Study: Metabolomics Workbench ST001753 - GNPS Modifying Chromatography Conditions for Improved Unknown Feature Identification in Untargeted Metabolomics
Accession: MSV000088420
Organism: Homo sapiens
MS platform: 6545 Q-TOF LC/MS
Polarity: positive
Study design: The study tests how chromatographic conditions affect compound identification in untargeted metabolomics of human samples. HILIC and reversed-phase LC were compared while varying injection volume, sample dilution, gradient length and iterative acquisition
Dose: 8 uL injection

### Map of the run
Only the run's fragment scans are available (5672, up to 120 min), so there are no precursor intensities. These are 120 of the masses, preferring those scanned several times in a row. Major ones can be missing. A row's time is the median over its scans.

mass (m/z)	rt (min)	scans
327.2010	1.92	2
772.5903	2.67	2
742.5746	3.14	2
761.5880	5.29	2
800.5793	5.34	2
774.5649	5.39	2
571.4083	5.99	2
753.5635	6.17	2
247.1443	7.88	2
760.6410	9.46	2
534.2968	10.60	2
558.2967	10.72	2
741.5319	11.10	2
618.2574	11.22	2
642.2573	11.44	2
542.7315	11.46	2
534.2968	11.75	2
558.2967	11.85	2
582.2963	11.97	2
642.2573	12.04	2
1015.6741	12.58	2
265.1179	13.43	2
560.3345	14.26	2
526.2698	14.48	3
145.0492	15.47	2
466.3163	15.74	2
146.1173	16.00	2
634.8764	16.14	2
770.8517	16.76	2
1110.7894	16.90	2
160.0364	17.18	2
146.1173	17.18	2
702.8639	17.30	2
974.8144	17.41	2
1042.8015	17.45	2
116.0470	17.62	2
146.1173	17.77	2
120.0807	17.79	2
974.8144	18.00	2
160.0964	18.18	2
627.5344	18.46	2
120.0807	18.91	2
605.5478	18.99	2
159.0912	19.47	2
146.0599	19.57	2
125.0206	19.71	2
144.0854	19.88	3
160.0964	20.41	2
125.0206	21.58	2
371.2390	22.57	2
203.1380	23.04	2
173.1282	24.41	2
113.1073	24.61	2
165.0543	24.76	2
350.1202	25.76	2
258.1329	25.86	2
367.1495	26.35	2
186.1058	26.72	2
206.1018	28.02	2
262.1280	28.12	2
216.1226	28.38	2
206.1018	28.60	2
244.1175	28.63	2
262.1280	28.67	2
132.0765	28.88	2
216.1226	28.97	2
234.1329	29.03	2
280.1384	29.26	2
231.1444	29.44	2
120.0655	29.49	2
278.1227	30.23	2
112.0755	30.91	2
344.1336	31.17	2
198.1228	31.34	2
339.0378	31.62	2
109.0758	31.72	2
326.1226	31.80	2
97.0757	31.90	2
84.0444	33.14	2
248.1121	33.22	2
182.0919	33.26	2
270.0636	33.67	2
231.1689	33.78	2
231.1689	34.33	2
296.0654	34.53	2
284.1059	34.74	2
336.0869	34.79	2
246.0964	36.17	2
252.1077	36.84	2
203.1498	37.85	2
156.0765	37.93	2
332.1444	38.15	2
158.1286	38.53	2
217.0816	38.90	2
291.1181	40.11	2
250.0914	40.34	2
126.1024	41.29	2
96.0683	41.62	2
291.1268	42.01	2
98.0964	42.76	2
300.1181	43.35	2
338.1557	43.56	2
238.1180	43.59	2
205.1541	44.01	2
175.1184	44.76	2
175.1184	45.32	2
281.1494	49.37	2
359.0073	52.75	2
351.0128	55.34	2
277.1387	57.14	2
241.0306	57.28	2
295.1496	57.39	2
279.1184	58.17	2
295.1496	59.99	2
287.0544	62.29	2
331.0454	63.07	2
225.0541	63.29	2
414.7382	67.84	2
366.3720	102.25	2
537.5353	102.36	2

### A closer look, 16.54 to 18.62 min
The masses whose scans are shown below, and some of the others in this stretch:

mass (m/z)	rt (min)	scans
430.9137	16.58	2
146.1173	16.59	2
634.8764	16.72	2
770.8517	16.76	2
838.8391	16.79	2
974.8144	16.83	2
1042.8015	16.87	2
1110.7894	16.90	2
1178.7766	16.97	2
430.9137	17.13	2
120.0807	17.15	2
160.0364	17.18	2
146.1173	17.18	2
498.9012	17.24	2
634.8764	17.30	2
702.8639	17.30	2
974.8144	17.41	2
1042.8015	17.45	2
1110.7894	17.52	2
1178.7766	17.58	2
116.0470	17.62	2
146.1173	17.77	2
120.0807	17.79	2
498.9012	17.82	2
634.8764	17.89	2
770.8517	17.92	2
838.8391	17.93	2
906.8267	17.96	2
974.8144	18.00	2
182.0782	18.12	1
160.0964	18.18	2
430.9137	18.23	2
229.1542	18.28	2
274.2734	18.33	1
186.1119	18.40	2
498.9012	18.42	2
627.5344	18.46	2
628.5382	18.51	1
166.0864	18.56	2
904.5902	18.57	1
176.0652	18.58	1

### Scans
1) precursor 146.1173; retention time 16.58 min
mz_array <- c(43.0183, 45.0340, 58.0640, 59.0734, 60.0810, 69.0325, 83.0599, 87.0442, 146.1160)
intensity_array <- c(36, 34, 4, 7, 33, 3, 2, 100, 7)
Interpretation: C7H16NO2+; most likely C7H16NO2 as [M]+. No structure assigned.
Fragment ions:
146.1160 precursor
87.0442 C4H7O2+ (loss of C3H9N)
60.0810 C3H10N+ (loss of C4H6O2)
45.0340 C2H5O+
43.0183 C2H3O+
Candidates for C7H16NO2 [M]+, with the chance of each:
Deoxycarnitine, C[N+](C)(C)CCCC(=O)O 0.50
Acetylcholine, CC(=O)OCC[N+](C)(C)C 0.10
other 0.40

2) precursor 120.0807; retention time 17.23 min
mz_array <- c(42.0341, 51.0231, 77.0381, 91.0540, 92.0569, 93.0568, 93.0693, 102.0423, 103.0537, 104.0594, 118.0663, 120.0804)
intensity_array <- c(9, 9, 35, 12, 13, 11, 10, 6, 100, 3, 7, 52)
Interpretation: Ion formula C8H10N+; adduct and structure open.
Fragment ions:
120.0804 precursor
103.0537 C8H7+ (loss of NH3)
93.0693 C7H9+ (loss of HCN)
93.0568 C6H7N+•
91.0540 C7H7+ (loss of CH3N)
77.0381 C6H5+ (loss of C2H5N)
51.0231 C4H3+ (loss of C4H7N)
42.0341 C2H4N+ (loss of C6H6)

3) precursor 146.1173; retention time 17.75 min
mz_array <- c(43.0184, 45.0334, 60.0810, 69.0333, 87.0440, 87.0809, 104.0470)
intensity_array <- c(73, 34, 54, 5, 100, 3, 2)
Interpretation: C7H16NO2+; most likely C7H16NO2 as [M]+. No structure assigned.
Fragment ions:
87.0440 C4H7O2+ (loss of C3H9N)
69.0333 C4H5O+
60.0810 C3H10N+ (loss of C4H6O2)
45.0334 C2H5O+
43.0184 C2H3O+
Candidates for C7H16NO2 [M]+, with the chance of each:
Deoxycarnitine, C[N+](C)(C)CCCC(=O)O 0.50
Acetylcholine, CC(=O)OCC[N+](C)(C)C 0.10
other 0.40

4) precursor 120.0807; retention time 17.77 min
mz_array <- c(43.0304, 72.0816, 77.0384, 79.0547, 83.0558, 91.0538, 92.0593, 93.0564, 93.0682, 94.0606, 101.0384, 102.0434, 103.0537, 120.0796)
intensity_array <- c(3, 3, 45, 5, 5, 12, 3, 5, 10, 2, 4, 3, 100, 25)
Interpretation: Ion formula C8H10N+; adduct and structure open.
Fragment ions:
120.0796 precursor
103.0537 C8H7+ (loss of NH3)
91.0538 C7H7+ (loss of CH3N)
79.0547 C6H7+ (loss of C2H3N)
77.0384 C6H5+ (loss of C2H5N)

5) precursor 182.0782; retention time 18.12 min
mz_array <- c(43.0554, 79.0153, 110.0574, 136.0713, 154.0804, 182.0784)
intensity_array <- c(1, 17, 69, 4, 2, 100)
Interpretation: C7H13NNaO3+; most likely C7H13NO3 as [M+Na]+. No structure assigned.
Fragment ions:
182.0784 precursor
110.0574 C4H9NNaO+ (loss of C3H4O2)
79.0153 C3H4NaO+

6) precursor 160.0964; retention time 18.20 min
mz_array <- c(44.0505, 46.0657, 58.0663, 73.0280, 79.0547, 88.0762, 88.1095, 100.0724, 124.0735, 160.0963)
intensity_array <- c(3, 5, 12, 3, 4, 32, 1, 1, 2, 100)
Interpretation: Appears at about the same time as scan 5, and the two masses fit one molecule, C7H13NO3, as [M+Na]+ there and [M+H]+ here. Likely Betonicine, C[N+]1(C)CC(O)CC1C(=O)[O-] (C7H13NO3, [M+H]+).
Fragment ions:
160.0963 precursor
88.0762 C4H10NO+ (loss of C3H4O2)
79.0547 C6H7+
73.0280 C3H5O2+ (loss of C4H9NO)
46.0657 C2H8N+
44.0505 C2H6N+
Candidates, with the chance of each:
Betonicine, C[N+]1(C)CC(O)CC1C(=O)[O-] as [M+H]+ 0.83
4-methyl-1,4-oxazepane-6-carboxylic acid, CN1CCOCC(C(=O)O)C1 as [M+H]+ 0.05
4-hydroxy-1,1-dimethyl-3-pyrrolidin-1-iumcarboxylic acid, C[N+]1(C)CC(O)C(C(=O)O)C1 as [M]+ 0.04
other 0.08

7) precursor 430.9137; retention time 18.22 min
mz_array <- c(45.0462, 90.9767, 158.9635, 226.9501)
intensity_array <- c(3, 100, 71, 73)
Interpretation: Reads as salt cluster ion.

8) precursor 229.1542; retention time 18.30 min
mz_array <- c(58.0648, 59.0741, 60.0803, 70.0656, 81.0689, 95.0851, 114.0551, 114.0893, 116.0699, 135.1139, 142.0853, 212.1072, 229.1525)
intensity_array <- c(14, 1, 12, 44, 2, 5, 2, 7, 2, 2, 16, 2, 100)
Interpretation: Candidate ion formulas, none certain: C11H21N2O3+, score 0.87. If right, neutral C11H20N2O3, [M+H]+. If C11H21N2O3+: peaks explained: 142.0853 C7H12NO2+, 95.0851 C7H11+, 81.0689 C6H9+, 70.0656 C4H8N+, 60.0803 C3H10N+, 58.0648 C3H8N+. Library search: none.

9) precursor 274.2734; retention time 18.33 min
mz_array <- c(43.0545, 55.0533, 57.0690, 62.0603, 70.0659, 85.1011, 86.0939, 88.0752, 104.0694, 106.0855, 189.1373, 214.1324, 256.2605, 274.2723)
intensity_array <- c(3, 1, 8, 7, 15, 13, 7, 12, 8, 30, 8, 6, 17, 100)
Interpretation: Ion formula C16H36NO2+; adduct and structure open.
Fragment ions:
274.2723 precursor
85.1011 C6H13+
57.0690 C4H9+
55.0533 C4H7+
43.0545 C3H7+

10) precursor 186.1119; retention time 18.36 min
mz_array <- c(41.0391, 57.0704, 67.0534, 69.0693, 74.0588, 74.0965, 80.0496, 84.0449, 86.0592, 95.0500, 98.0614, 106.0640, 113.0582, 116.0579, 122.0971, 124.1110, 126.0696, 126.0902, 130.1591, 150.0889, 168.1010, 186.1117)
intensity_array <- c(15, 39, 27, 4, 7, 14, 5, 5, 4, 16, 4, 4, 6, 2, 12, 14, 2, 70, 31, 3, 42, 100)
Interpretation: Ion formula C9H16NO3+; adduct and structure open.
Fragment ions:
186.1117 precursor
168.1010 C9H14NO2+ (loss of H2O)
126.0902 C7H12NO+ (loss of C2H4O2)
124.1110 C8H14N+ (loss of CH2O3)
122.0971 C8H12N+ (loss of CH2O2 + H2O)
106.0640 C7H8N+
95.0500 C6H7O+ (loss of C3H9NO2)
86.0592 C4H8NO+
84.0449 C4H6NO+
80.0496 C5H6N+
74.0965 C4H12N+
69.0693 C5H9+
67.0534 C5H7+
57.0704 C4H9+
41.0391 C3H5+

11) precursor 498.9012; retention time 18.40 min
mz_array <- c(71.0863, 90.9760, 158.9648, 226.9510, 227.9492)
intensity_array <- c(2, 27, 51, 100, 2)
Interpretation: Reads as salt cluster ion.

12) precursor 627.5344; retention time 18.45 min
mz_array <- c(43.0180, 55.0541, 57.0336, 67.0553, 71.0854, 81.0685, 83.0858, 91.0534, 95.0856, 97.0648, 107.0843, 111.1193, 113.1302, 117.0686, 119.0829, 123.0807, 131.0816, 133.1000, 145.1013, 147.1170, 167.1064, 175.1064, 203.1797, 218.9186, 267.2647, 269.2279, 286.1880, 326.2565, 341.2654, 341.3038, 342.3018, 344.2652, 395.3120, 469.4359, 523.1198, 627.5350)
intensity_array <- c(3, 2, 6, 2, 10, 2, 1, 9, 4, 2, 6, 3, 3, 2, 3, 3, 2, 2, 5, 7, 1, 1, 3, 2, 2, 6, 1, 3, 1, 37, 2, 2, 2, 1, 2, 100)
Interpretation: Ion formula probably C41H71O4+. This scan alone may not settle the call.
Fragment ions:
627.5350 precursor
341.3038 C21H41O3+
203.1797 C15H23+
147.1170 C11H15+
145.1013 C11H13+
133.1000 C10H13+
123.0807 C8H11O+
97.0648 C6H9O+
95.0856 C7H11+
91.0534 C7H7+
71.0854 C5H11+
57.0336 C3H5O+
55.0541 C4H7+
43.0180 C2H3O+

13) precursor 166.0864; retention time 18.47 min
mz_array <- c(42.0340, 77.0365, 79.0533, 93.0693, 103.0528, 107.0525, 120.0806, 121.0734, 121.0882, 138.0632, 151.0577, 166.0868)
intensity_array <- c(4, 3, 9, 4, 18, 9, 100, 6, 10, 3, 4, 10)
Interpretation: Level 2: Phenylalanine | C9H11NO2 | [M+H]+ | NC(Cc1ccccc1)C(=O)O.
Fragment ions:
166.0868 precursor
120.0806 C8H10N+ (loss of CH2O2)
93.0693 C7H9+ (loss of C2H3NO2)
79.0533 C6H7+ (loss of C3H5NO2)

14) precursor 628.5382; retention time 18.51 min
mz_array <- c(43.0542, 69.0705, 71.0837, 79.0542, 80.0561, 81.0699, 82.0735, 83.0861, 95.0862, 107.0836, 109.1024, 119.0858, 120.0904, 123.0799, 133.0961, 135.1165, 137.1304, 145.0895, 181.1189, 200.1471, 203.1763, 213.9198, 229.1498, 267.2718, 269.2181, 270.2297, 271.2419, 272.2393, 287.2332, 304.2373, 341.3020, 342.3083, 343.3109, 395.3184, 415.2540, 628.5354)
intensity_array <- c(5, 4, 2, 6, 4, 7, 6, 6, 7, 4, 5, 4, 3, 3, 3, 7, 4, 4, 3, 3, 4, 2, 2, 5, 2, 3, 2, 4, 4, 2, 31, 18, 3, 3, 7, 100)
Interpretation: Ion formula probably C41H71O4+. What was isolated is the M+1 isotope of that ion.

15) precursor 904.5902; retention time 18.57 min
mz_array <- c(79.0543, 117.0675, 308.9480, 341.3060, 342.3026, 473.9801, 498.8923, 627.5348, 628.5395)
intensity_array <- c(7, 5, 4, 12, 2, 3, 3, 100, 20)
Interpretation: Ion formula C47H87NO13P+; adduct and structure open. Likely class: Glycerophospholipids.
Fragment ions:
627.5348 C41H71O4+
341.3060 C21H41O3+
79.0543 C6H7+

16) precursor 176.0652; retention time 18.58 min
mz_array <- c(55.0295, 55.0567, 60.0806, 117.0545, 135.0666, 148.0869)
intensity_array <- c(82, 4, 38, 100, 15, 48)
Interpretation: By mass alone: 55.0295 C2H3N2+. No confident formula. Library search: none.

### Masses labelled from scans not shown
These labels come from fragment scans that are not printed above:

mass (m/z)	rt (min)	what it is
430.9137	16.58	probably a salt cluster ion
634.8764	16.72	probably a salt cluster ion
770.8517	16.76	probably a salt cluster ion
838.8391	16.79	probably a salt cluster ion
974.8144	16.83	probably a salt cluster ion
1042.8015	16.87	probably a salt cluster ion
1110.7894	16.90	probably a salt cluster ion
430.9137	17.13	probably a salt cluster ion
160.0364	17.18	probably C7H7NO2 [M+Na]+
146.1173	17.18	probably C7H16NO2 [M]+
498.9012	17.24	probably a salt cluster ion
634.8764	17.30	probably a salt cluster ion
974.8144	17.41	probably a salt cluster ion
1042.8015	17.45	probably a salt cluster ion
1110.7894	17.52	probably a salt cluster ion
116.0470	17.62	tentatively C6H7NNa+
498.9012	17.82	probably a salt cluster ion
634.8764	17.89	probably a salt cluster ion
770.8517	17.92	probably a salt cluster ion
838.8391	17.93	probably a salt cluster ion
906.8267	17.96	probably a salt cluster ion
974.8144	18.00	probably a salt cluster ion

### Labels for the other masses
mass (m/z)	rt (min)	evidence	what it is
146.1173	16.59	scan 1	probably C7H16NO2 [M]+
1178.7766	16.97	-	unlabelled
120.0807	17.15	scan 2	C8H10N+
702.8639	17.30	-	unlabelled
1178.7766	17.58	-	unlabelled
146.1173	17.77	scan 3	probably C7H16NO2 [M]+
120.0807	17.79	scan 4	C8H10N+
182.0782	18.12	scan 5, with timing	probably [M+Na]+ of the molecule that gives 160.0964 (likely Betonicine)
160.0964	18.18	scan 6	likely Betonicine, C7H13NO3 [M+H]+
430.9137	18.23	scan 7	probably a salt cluster ion
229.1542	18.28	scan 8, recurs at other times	unlabelled (perhaps background, or a peak's tail)
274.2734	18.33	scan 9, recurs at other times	C16H36NO2+ (perhaps background, or a peak's tail)
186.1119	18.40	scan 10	C9H16NO3+
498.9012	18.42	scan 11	probably a salt cluster ion
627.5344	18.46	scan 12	tentatively C41H71O4+
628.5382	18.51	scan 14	perhaps an isotope peak of C41H71O4+
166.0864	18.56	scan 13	putatively Phenylalanine, C9H11NO2 [M+H]+
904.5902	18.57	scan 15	C47H87NO13P+
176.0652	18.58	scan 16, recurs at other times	unlabelled (perhaps background, or a peak's tail)

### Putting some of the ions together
- At 18.18 min, 2 masses probably come from one molecule, likely Betonicine (C7H13NO3): 160.0964 [M+H]+ and 182.0782 [M+Na]+.